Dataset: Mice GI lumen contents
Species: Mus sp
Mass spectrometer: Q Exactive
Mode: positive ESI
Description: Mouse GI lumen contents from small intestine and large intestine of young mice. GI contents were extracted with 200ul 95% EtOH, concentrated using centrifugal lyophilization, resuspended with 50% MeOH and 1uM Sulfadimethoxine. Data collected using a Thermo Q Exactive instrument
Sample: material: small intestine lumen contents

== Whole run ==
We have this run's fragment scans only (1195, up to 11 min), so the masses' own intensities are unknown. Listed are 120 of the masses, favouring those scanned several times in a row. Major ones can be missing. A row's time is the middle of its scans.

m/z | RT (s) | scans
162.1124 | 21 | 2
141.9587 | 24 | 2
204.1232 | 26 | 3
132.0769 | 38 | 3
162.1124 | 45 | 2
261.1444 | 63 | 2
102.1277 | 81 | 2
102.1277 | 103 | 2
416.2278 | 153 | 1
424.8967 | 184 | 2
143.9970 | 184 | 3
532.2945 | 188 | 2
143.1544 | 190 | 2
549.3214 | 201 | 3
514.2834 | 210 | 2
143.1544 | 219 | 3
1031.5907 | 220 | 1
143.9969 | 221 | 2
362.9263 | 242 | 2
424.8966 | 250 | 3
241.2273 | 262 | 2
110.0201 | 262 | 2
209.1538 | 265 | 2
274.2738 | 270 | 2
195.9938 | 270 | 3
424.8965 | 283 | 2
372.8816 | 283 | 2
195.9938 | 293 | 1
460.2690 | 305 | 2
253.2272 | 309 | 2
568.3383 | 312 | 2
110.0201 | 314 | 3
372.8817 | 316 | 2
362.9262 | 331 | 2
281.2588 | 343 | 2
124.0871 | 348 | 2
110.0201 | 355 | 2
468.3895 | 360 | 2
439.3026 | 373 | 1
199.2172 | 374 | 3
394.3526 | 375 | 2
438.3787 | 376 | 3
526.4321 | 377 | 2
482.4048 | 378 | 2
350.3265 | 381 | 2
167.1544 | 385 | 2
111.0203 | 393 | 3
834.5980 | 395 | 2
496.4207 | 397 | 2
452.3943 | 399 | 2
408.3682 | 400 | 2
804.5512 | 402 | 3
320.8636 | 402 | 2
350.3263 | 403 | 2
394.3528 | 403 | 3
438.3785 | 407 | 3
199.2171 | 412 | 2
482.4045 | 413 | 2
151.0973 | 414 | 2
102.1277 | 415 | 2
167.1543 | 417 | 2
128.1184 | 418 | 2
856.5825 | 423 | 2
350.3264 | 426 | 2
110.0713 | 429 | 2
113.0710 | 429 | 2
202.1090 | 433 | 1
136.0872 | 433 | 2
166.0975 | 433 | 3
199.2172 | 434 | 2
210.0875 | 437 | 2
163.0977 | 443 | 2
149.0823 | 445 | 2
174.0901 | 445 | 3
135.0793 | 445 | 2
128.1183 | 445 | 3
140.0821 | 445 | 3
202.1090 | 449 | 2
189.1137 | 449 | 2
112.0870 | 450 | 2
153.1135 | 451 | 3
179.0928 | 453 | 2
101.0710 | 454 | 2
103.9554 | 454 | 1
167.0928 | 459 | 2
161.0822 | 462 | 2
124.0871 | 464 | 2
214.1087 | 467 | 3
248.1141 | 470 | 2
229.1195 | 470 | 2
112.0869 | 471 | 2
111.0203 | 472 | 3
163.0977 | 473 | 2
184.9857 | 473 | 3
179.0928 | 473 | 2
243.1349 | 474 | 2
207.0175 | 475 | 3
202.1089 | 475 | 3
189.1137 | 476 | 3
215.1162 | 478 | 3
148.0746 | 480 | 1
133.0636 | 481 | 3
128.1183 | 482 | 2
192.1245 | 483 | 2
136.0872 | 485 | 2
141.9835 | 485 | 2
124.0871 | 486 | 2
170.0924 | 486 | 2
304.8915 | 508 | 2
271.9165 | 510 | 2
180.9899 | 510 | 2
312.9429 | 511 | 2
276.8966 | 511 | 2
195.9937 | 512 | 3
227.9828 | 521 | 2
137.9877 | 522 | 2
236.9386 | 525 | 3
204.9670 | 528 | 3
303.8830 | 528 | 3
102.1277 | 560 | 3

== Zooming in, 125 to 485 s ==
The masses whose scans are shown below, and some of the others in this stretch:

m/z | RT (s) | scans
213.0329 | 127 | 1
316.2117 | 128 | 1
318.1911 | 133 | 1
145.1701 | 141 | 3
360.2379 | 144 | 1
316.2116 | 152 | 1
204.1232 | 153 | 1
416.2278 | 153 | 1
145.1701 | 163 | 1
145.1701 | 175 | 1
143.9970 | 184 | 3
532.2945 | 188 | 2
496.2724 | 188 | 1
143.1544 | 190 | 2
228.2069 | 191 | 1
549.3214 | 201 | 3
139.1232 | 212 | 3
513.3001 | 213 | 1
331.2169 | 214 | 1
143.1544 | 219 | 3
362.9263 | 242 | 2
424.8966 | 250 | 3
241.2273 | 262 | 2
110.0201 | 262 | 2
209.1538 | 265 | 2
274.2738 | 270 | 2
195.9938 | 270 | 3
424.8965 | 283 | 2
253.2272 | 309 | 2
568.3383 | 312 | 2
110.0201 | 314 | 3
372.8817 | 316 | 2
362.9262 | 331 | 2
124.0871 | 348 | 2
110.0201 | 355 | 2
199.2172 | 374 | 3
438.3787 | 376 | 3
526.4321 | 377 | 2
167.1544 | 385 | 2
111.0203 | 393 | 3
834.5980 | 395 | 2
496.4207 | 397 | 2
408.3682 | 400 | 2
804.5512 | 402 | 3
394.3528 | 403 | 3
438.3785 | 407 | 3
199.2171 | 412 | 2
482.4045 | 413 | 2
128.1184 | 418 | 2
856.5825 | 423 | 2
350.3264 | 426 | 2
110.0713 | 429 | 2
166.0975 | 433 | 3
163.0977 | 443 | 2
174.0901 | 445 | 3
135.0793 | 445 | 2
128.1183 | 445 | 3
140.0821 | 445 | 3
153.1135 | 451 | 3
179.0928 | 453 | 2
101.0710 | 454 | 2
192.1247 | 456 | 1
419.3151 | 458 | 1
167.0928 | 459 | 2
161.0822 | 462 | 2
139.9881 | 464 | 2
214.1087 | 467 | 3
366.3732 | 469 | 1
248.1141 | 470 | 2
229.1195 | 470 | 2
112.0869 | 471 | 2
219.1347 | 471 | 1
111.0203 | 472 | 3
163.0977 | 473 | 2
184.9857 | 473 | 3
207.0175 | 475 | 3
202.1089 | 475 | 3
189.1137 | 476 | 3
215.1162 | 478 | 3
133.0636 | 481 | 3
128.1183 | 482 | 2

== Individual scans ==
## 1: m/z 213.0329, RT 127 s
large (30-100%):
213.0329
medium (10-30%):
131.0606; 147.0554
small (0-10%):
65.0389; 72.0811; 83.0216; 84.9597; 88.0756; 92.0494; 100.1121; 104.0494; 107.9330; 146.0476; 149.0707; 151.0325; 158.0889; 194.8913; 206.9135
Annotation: Ion C8H9N2O3S+, likely [M+H]+ of C8H8N2O3S; structure open. Estimated probability 0.97.
Possible structures for C8H8N2O3S [M+H]+ (probability):
  1-methylbenzimidazole-2-sulfonic acid, Cn1c(S(=O)(=O)O)nc2ccccc21: 0.27
  6-methyl-1H-benzimidazole-2-sulfonic acid, Cc1ccc2nc(S(=O)(=O)O)[nH]c2c1: 0.12
  other: 0.61
Assigned peaks:
  65.0389 C5H5+ (C3H4N2O3S lost)
  92.0494 C6H6N+ (C2H3NO3S lost)
  104.0494 C7H6N+ (CH3NO3S lost)
  131.0606 C8H7N2+ (H2O3S lost)
  146.0476 C8H6N2O+•
  147.0554 C8H7N2O+ (H2O2S lost)
  149.0707 C8H9N2O+ (O2S lost)
  151.0325 C7H7N2S+ (CH2O3 lost)
  213.0329 C8H9N2O3S+ precursor

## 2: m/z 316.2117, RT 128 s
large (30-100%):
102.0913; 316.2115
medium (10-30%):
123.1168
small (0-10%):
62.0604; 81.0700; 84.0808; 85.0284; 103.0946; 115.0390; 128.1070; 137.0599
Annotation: Ion C16H30NO5+, likely [M+H]+ of C16H29NO5; structure open. Estimated probability 0.91. Class: Fatty Acyls.
Possible structures for C16H29NO5 [M+H]+ (probability):
  COC(=O)CCC(=O)OCCN1C(C)(C)CC(O)CC1(C)C: 0.11
  CC1(C)CC(OC(=O)CCCC(=O)O)CC(C)(C)N1CCO (in silico): 0.03
  COC(=O)CCC(=O)OC1CC(C)(C)N(CCO)C(C)(C)C1 (in silico): 0.03
  other: 0.83
Assigned peaks:
  62.0604 C2H8NO+
  81.0700 C6H9+
  85.0284 C4H5O2+
  102.0913 C5H12NO+
  123.1168 C9H15+ (C7H15NO5 lost)
  316.2115 C16H30NO5+ precursor

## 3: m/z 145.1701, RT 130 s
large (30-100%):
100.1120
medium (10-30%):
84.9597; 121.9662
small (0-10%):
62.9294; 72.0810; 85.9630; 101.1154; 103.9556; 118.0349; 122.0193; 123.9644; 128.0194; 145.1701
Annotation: Ion C8H21N2+, likely [M+H]+ of C8H20N2; structure open. Estimated probability 0.92. Class: Organonitrogen compounds.
Possible structures for C8H20N2 [M+H]+ (probability):
  N,N'-diethylbutane-1,4-diamine, CCNCCCCNCC: 0.27
  other: 0.73
Assigned peaks:
  72.0810 C4H10N+ (C4H11N lost)
  100.1120 C6H14N+ (C2H7N lost)
  145.1701 C8H21N2+ precursor

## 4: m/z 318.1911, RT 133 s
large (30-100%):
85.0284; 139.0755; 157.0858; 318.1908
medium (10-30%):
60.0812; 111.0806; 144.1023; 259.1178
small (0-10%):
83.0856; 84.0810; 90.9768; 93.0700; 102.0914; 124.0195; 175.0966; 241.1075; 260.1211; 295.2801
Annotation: Fragments are those of a acylcarnitine. Mass fits CAR 8:1;O2, C15H27NO6, as [M+H]+. Only the carbons, unsaturation and extra oxygens of the chain are known.
Assigned peaks:
  60.0812 C3H10N+
  83.0856 C6H11+
  84.0810 C5H10N+
  85.0284 C4H5O2+
  93.0700 C7H9+
  102.0914 C5H12NO+
  111.0806 C7H11O+
  139.0755 C8H11O2+ (C7H17NO4 lost)
  144.1023 C7H14NO2+ (C8H14O4 lost)
  157.0858 C8H13O3+ (C7H15NO3 lost)
  175.0966 C8H15O4+ (C7H13NO2 lost)
  241.1075 C12H17O5+
  259.1178 C12H19O6+ (C3H9N lost)
  318.1908 C15H28NO6+ precursor

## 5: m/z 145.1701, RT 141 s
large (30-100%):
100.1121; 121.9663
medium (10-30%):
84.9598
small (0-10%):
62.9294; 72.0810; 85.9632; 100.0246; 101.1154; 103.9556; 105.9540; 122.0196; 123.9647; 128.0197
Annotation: Ion C8H21N2+, likely [M+H]+ of C8H20N2; structure open. Estimated probability 0.92. Class: Organonitrogen compounds.
Possible structures for C8H20N2 [M+H]+ (probability):
  N,N'-diethylbutane-1,4-diamine, CCNCCCCNCC: 0.27
  other: 0.73
Assigned peaks:
  72.0810 C4H10N+ (C4H11N lost)
  100.1121 C6H14N+ (C2H7N lost)

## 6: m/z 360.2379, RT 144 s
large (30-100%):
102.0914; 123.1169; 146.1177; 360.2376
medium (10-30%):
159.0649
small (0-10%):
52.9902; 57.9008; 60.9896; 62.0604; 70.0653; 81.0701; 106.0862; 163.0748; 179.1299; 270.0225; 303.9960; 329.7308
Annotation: Ion C18H34NO6+, likely [M+H]+ of C18H33NO6; structure open. Estimated probability 0.95.
Possible structures for C18H33NO6 [M+H]+ (probability):
  COC(=O)CCC(=O)OC1CC(C)(C)N(OCC(C)(C)O)C(C)(C)C1: 0.04
  CC(C)(O)CON1C(C)(C)CC(OC(=O)CCCC(=O)O)CC1(C)C: 0.03
  CC1(C)CC(O)CC(C)(C)N1CCOCCOC(=O)CCCC(=O)O (in silico): 0.03
  other: 0.90
Assigned peaks:
  62.0604 C2H8NO+
  70.0653 C4H8N+
  81.0701 C6H9+
  102.0914 C5H12NO+
  106.0862 C4H12NO2+
  123.1169 C9H15+
  146.1177 C7H16NO2+
  159.0649 C7H11O4+
  163.0748 C10H11O2+
  360.2376 C18H34NO6+ precursor

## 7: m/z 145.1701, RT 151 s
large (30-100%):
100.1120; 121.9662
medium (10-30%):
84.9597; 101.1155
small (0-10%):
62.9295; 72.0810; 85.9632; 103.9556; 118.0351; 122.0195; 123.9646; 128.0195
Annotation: Ion C8H21N2+, likely [M+H]+ of C8H20N2; structure open. Estimated probability 0.92. Class: Organonitrogen compounds.
Possible structures for C8H20N2 [M+H]+ (probability):
  N,N'-diethylbutane-1,4-diamine, CCNCCCCNCC: 0.27
  other: 0.73
Assigned peaks:
  72.0810 C4H10N+ (C4H11N lost)
  100.1120 C6H14N+ (C2H7N lost)

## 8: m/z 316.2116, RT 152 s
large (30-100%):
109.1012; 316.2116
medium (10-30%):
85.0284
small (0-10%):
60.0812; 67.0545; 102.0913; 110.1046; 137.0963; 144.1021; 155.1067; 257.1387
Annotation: The ion is C16H30NO5+. Estimated probability 1.00. Class: Fatty Acyls.
Assigned peaks:
  60.0812 C3H10N+
  85.0284 C4H5O2+
  109.1012 C8H13+
  137.0963 C9H13O+ (C7H17NO4 lost)
  155.1067 C9H15O2+ (C7H15NO3 lost)
  316.2116 C16H30NO5+ precursor

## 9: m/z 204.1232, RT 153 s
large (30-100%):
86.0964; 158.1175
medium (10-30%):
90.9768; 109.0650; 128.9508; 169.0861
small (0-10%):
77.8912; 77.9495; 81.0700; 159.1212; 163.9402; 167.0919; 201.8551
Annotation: The ion is C9H18NO4+. Estimated probability 1.00. Class: Carboxylic acids and derivatives.
Assigned peaks:
  81.0700 C6H9+ (C3H9NO4 lost)
  86.0964 C5H12N+ (C4H6O4 lost)
  109.0650 C7H9O+
  158.1175 C8H16NO2+ (CH2O2 lost)
  169.0861 C9H13O3+ (H2O + NH3 lost)

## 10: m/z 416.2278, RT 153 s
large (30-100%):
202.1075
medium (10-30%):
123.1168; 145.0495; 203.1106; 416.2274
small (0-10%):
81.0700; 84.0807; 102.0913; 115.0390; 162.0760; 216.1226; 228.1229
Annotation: Ion C20H34NO8+, likely [M+H]+ of C20H33NO8; structure open. Estimated probability 0.93.
Possible structures for C20H33NO8 [M+H]+ (probability):
  COC(=O)CCC(=O)OC1CC(C)(C)N(CCOC(=O)CCC(=O)O)C(C)(C)C1 (in silico): 0.21
  other: 0.79
Assigned peaks:
  81.0700 C6H9+
  84.0807 C5H10N+
  102.0913 C5H12NO+
  115.0390 C5H7O3+
  123.1168 C9H15+
  145.0495 C6H9O4+
  162.0760 C6H12NO4+
  202.1075 C9H16NO4+
  216.1226 C10H18NO4+
  228.1229 C11H18NO4+ (C9H16O4 lost)
  416.2274 C20H34NO8+ precursor

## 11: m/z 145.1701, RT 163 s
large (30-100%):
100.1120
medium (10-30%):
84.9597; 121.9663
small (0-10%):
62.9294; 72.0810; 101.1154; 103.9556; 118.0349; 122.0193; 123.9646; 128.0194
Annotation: Ion C8H21N2+, likely [M+H]+ of C8H20N2; structure open. Estimated probability 0.92. Class: Organonitrogen compounds.
Possible structures for C8H20N2 [M+H]+ (probability):
  N,N'-diethylbutane-1,4-diamine, CCNCCCCNCC: 0.27
  other: 0.73
Assigned peaks:
  72.0810 C4H10N+ (C4H11N lost)
  100.1120 C6H14N+ (C2H7N lost)

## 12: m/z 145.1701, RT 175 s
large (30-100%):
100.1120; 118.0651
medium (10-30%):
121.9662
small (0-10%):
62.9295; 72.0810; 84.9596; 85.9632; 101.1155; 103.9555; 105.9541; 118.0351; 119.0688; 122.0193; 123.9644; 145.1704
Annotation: Ion C8H21N2+, likely [M+H]+ of C8H20N2; structure open. Estimated probability 0.90. Class: Organonitrogen compounds.
Possible structures for C8H20N2 [M+H]+ (probability):
  N,N'-diethylbutane-1,4-diamine, CCNCCCCNCC: 0.27
  other: 0.73
Assigned peaks:
  72.0810 C4H10N+ (C4H11N lost)
  100.1120 C6H14N+ (C2H7N lost)
  145.1704 C8H21N2+ precursor

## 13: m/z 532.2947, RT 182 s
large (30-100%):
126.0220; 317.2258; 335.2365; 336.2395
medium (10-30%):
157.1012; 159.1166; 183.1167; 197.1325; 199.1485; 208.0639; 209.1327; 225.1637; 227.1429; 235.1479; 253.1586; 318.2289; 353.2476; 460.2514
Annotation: Ion C26H46NO8S+, likely [M+H]+ of C26H45NO8S; structure open. Estimated probability 0.96. Class: Steroids and steroid derivatives.
Possible structures for C26H45NO8S [M+H]+ (probability):
  CC(CCC(=O)NCCS(=O)(=O)O)C1CCC2(O)C3C(O)CC4CC(O)CC(O)C4(C)C3CCC12C: 0.04
  CC(CCC(=O)NCCS(=O)(=O)O)C1CCC2C3C(O)C(O)C4CC(O)CCC4(C)C3CC(O)C12C (in silico): 0.03
  CC(CCC(=O)NCCS(=O)(=O)O)C1CCC2C3C(O)CC4CC(O)CC(O)C4(C)C3CC(O)C12C (in silico): 0.03
  other: 0.90
Assigned peaks:
  126.0220 C2H8NO3S+
  157.1012 C12H13+
  159.1166 C12H15+
  183.1167 C14H15+
  197.1325 C15H17+
  199.1485 C15H19+
  208.0639 C7H14NO4S+
  209.1327 C16H17+
  225.1637 C17H21+
  227.1429 C16H19O+
  235.1479 C18H19+
  253.1586 C18H21O+
  317.2258 C24H29+
  335.2365 C24H31O+
  353.2476 C24H33O2+
  460.2514 C26H38NO4S+

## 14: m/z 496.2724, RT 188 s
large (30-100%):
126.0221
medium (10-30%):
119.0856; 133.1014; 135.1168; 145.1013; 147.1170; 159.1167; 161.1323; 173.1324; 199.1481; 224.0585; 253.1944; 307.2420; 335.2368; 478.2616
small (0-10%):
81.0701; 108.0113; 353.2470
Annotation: Elutes with scan 13, and the two masses fit one molecule, C26H45NO8S, as [M+H]+ there and [M+H-2H2O]+ here. So this ion is probably C26H42NO6S+.
Assigned peaks:
  81.0701 C6H9+
  108.0113 C2H6NO2S+
  119.0856 C9H11+
  126.0221 C2H8NO3S+
  133.1014 C10H13+
  135.1168 C10H15+
  145.1013 C11H13+
  147.1170 C11H15+
  159.1167 C12H15+
  161.1323 C12H17+
  173.1324 C13H17+
  199.1481 C15H19+
  224.0585 C7H14NO5S+
  253.1944 C19H25+
  307.2420 C23H31+
  335.2368 C24H31O+
  353.2470 C24H33O2+
  478.2616 C26H40NO5S+ (H2O lost)

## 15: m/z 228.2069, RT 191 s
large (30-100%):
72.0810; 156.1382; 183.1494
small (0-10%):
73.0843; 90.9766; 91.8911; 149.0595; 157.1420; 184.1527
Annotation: The ion is C12H26N3O+. Estimated probability 0.92.
Assigned peaks:
  72.0810 C4H10N+ (C8H16N2O lost)
  156.1382 C9H18NO+ (C3H8N2 lost)
  183.1494 C10H19N2O+ (C2H7N lost)

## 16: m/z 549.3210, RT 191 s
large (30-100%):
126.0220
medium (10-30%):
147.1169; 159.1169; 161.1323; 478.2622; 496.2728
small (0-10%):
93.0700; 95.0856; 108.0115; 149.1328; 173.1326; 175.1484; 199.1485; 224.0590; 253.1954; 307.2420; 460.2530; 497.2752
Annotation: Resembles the [M+NH4]+ spectrum of taurohyocholic acid (CC(CCC(=O)NCCS(=O)(=O)O)C1CCC2C3C(O)C(O)C4CC(O)CCC4(C)C3CCC12C, m/z 533.3255); the precursor differs by +O. (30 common, 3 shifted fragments) Formula C26H45NO8S, [M+NH4]+. Treat the relationship as a lead only.
Assigned peaks:
  93.0700 C7H9+
  95.0856 C7H11+
  108.0115 C2H6NO2S+
  126.0220 C2H8NO3S+
  147.1169 C11H15+
  149.1328 C11H17+
  159.1169 C12H15+
  161.1323 C12H17+
  173.1326 C13H17+
  175.1484 C13H19+
  199.1485 C15H19+
  224.0590 C7H14NO5S+

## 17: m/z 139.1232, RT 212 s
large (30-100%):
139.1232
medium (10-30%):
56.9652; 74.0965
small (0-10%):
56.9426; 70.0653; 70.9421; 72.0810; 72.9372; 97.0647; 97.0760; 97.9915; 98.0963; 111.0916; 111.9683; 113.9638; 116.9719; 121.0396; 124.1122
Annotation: Tentative composition C8H15N2+. This spectrum alone may not be enough to confirm it.

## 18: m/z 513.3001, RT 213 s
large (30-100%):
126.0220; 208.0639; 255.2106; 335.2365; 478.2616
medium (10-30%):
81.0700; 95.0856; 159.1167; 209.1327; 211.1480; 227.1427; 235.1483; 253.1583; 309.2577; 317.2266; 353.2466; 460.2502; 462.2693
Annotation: Tentative composition C26H45N2O6S+. Another ion of the same compound would help confirm this. Estimated probability 0.83.
Assigned peaks:
  81.0700 C6H9+
  95.0856 C7H11+
  126.0220 C2H8NO3S+
  159.1167 C12H15+
  208.0639 C7H14NO4S+
  211.1480 C16H19+
  227.1427 C16H19O+
  255.2106 C19H27+
  309.2577 C23H33+
  478.2616 C26H40NO5S+ (H2O + NH3 lost)

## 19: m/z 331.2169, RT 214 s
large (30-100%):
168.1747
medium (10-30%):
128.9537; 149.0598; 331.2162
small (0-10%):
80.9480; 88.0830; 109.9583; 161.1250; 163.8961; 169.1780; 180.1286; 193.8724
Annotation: Ranked ion formulas (unconfirmed): C23H27N2+ 0.15. By mass alone: 168.1747 C11H22N+.

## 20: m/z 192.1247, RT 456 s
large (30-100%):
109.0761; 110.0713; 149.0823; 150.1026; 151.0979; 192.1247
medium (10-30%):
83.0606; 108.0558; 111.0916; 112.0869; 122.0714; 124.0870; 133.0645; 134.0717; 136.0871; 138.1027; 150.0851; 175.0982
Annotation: Tentative composition C9H14N5+. Estimated probability 0.88.
Assigned peaks:
  83.0606 C4H7N2+ (C5H7N3 lost)
  108.0558 C5H6N3+ (C4H8N2 lost)
  109.0761 C6H9N2+ (C3H5N3 lost)
  110.0713 C5H8N3+ (C4H6N2 lost)
  111.0916 C6H11N2+ (C3H3N3 lost)
  112.0869 C5H10N3+ (C4H4N2 lost)
  122.0714 C6H8N3+ (C3H6N2 lost)
  124.0870 C6H10N3+ (C3H4N2 lost)
  134.0717 C7H8N3+ (C2H6N2 lost)
  136.0871 C7H10N3+ (C2H4N2 lost)
  138.1027 C7H12N3+ (C2H2N2 lost)
  149.0823 C7H9N4+ (C2H5N lost)
  150.1026 C8H12N3+ (CH2N2 lost)
  151.0979 C7H11N4+ (C2H3N lost)
  175.0982 C9H11N4+ (NH3 lost)
  192.1247 C9H14N5+ precursor

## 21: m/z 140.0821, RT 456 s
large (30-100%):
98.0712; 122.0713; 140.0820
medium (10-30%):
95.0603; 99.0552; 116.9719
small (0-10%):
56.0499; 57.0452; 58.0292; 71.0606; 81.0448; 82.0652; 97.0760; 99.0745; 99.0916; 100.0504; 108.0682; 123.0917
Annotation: Ion C6H10N3O+, likely [M+H]+ of C6H9N3O; structure open. Estimated probability 0.85.
Assigned peaks:
  56.0499 C3H6N+ (C3H4N2O lost)
  57.0452 C2H5N2+ (C4H5NO lost)
  58.0292 C2H4NO+ (C4H6N2 lost)
  71.0606 C3H7N2+ (C3H3NO lost)
  81.0448 C4H5N2+ (C2H5NO lost)
  82.0652 C5H8N+ (CH2N2O lost)
  95.0603 C5H7N2+ (CH3NO lost)
  97.0760 C5H9N2+ (HNCO lost)
  98.0712 C4H8N3+ (C2H2O lost)
  99.0552 C4H7N2O+ (C2H3N lost)
  100.0504 C3H6N3O+ (C3H4 lost)
  122.0713 C6H8N3+ (H2O lost)
  140.0820 C6H10N3O+ precursor

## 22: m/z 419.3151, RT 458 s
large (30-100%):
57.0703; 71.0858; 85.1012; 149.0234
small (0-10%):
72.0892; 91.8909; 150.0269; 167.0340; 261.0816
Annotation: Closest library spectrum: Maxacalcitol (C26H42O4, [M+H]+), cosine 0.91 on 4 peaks; too weak to name it. Ranked ion formulas (unconfirmed): C26H43O4+ 0.87. If right, neutral C26H42O4, [M+H]+. If C26H43O4+: fragment formulas: 167.0340 C8H7O4+, 149.0234 C8H5O3+, 85.1012 C6H13+, 71.0858 C5H11+, 57.0703 C4H9+.

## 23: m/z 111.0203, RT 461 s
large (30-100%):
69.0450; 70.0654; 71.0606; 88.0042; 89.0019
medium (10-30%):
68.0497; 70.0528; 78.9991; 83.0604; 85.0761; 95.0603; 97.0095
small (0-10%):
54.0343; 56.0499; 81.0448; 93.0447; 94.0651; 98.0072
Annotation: Unassigned.

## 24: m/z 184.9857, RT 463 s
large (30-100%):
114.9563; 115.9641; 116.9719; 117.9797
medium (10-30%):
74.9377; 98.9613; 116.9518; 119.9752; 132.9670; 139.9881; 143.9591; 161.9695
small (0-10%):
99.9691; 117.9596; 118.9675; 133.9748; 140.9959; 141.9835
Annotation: Likely inorganic or metal-containing ion. Estimated probability 0.80.

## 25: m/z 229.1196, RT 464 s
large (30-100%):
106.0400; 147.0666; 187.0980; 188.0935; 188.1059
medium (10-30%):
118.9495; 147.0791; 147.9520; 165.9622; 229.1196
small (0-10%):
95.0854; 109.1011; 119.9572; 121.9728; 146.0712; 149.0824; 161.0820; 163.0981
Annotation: Tentative composition C11H13N6+. This spectrum alone may not be enough to confirm it. Estimated probability 0.68.
Assigned peaks:
  95.0854 C7H11+ (C4H2N6 lost)
  106.0400 C5H4N3+ (C6H9N3 lost)
  146.0712 C8H8N3+ (C3H5N3 lost)
  147.0666 C7H7N4+ (C4H6N2 lost)
  147.0791 C8H9N3+•
  149.0824 C7H9N4+ (C4H4N2 lost)
  161.0820 C8H9N4+ (C3H4N2 lost)
  163.0981 C8H11N4+ (C3H2N2 lost)
  187.0980 C10H11N4+ (CH2N2 lost)
  188.0935 C9H10N5+ (C2H3N lost)
  188.1059 C10H12N4+•
  229.1196 C11H13N6+ precursor

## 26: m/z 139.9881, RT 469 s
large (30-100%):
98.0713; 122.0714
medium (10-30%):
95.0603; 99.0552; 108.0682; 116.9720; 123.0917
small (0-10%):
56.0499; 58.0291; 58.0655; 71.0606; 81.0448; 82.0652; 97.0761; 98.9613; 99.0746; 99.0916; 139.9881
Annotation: Unassigned.

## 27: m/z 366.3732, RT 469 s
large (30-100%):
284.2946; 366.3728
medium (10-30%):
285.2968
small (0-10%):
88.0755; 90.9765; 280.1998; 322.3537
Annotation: [M+H]+ of C24H47NO; probably N-cyclohexyloctadecanamide, CCCCCCCCCCCCCCCCCC(=O)NC1CCCCC1 or a near isomer. Estimated probability 0.77. Class: Fatty Acyls.
Assigned peaks:
  88.0755 C4H10NO+
  284.2946 C18H38NO+ (C6H10 lost)
  366.3728 C24H48NO+ precursor

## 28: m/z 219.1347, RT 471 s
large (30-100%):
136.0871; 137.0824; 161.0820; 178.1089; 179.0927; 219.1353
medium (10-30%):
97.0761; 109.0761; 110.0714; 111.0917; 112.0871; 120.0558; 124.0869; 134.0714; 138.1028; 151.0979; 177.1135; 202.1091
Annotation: The ion is C10H15N6+. Estimated probability 0.97.
Assigned peaks:
  97.0761 C5H9N2+ (C5H6N4 lost)
  109.0761 C6H9N2+ (C4H6N4 lost)
  110.0714 C5H8N3+ (C5H7N3 lost)
  111.0917 C6H11N2+ (C4H4N4 lost)
  112.0871 C5H10N3+ (C5H5N3 lost)
  120.0558 C6H6N3+ (C4H9N3 lost)
  124.0869 C6H10N3+ (C4H5N3 lost)
  134.0714 C7H8N3+ (C3H7N3 lost)
  136.0871 C7H10N3+ (C3H5N3 lost)
  137.0824 C6H9N4+ (C4H6N2 lost)
  138.1028 C7H12N3+ (C3H3N3 lost)
  151.0979 C7H11N4+ (C3H4N2 lost)
  161.0820 C8H9N4+ (C2H6N2 lost)
  178.1089 C8H12N5+ (C2H3N lost)
  202.1091 C10H12N5+ (NH3 lost)
  219.1353 C10H15N6+ precursor

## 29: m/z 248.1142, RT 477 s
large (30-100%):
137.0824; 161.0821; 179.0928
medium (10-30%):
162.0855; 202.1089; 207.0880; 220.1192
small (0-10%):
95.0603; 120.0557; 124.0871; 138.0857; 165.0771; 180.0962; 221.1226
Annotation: Tentative composition C11H14N5O2+. Estimated probability 0.61.
Assigned peaks:
  95.0603 C5H7N2+ (C6H7N3O2 lost)
  120.0557 C6H6N3+ (C5H8N2O2 lost)
  124.0871 C6H10N3+ (C5H4N2O2 lost)
  137.0824 C6H9N4+ (C5H5NO2 lost)
  161.0821 C8H9N4+ (C3H5NO2 lost)
  165.0771 C7H9N4O+ (C4H5NO lost)
  179.0928 C8H11N4O+ (C3H3NO lost)
  202.1089 C10H12N5+ (CH2O2 lost)
  207.0880 C9H11N4O2+ (C2H3N lost)
  220.1192 C10H14N5O+ (CO lost)

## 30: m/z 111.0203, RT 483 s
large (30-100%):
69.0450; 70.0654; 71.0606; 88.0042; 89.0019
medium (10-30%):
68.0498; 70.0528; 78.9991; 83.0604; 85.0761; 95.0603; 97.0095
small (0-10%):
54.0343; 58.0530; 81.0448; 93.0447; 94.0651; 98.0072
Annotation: Not annotated.

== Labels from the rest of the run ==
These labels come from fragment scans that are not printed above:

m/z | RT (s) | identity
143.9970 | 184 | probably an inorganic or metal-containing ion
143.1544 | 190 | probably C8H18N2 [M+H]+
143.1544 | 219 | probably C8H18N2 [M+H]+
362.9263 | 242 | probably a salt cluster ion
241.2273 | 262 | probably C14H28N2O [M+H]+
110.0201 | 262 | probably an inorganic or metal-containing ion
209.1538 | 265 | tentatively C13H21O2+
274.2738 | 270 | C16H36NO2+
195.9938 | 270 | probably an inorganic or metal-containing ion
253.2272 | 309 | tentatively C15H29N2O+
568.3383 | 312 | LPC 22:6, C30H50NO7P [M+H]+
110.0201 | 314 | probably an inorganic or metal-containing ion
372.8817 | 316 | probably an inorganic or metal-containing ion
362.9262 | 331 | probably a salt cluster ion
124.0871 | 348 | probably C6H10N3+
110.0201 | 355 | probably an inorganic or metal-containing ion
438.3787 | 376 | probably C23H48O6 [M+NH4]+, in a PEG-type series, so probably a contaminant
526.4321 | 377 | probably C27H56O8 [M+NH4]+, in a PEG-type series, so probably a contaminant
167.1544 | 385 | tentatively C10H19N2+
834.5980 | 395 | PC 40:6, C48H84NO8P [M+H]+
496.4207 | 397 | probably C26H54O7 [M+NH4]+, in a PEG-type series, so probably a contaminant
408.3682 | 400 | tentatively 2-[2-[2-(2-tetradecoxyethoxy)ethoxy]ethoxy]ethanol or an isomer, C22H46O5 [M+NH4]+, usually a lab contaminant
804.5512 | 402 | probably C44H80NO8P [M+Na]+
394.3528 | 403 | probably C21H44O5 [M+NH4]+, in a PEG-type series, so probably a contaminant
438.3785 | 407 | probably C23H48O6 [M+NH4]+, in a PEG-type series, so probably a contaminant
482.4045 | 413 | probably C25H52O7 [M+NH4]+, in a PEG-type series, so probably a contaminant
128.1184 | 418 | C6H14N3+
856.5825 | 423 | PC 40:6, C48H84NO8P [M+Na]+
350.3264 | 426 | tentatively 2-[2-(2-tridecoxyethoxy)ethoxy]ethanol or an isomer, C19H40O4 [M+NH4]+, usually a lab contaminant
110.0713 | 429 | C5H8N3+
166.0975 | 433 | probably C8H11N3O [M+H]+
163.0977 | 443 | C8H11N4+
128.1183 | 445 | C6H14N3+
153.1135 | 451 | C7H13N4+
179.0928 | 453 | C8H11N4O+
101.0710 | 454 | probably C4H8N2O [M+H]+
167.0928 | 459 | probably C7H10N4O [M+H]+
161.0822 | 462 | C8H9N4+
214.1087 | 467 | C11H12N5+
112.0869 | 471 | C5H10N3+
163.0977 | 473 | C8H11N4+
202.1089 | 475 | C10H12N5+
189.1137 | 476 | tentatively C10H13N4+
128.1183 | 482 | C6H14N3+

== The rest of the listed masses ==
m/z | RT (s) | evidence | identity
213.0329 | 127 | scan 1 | probably C8H8N2O3S [M+H]+
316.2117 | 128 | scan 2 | probably C16H29NO5 [M+H]+
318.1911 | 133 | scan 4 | CAR 8:1;O2, C15H27NO6 [M+H]+
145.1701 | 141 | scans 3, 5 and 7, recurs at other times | probably C8H20N2 [M+H]+ (perhaps background, or a peak's tail)
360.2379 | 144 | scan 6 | probably C18H33NO6 [M+H]+
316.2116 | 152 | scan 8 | C16H30NO5+
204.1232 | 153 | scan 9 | C9H18NO4+
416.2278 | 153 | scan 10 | probably C20H33NO8 [M+H]+
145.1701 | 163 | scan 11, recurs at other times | probably C8H20N2 [M+H]+ (perhaps background, or a peak's tail)
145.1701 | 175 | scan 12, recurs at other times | probably C8H20N2 [M+H]+ (perhaps background, or a peak's tail)
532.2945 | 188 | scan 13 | probably C26H45NO8S [M+H]+
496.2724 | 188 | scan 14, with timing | probably [M+H-2H2O]+ of the molecule that gives 532.2945 (C26H45NO8S)
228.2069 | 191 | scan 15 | C12H26N3O+
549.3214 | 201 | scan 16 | probably C26H45NO8S [M+NH4]+
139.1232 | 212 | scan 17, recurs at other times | tentatively C8H15N2+ (perhaps background, or a peak's tail)
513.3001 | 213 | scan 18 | tentatively C26H45N2O6S+
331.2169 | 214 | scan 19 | no label
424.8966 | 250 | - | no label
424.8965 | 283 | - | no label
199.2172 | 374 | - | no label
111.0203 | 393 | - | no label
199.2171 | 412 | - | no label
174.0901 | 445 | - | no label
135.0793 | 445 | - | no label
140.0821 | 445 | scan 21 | probably C6H9N3O [M+H]+
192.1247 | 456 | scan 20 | tentatively C9H14N5+
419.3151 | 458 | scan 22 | no label
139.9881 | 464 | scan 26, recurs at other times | no label (perhaps background, or a peak's tail)
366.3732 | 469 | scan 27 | likely N-cyclohexyloctadecanamide or an isomer, C24H47NO [M+H]+, usually a lab contaminant
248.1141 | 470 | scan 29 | tentatively C11H14N5O2+
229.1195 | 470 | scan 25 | tentatively C11H13N6+
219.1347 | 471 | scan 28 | C10H15N6+
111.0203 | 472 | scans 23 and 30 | no label
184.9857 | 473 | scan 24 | probably an inorganic or metal-containing ion
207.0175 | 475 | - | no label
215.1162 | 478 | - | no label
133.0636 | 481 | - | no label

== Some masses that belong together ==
- At 188 s, 2 masses probably come from one molecule, C26H45NO8S: 532.2945 [M+H]+ and 496.2724 [M+H-2H2O]+.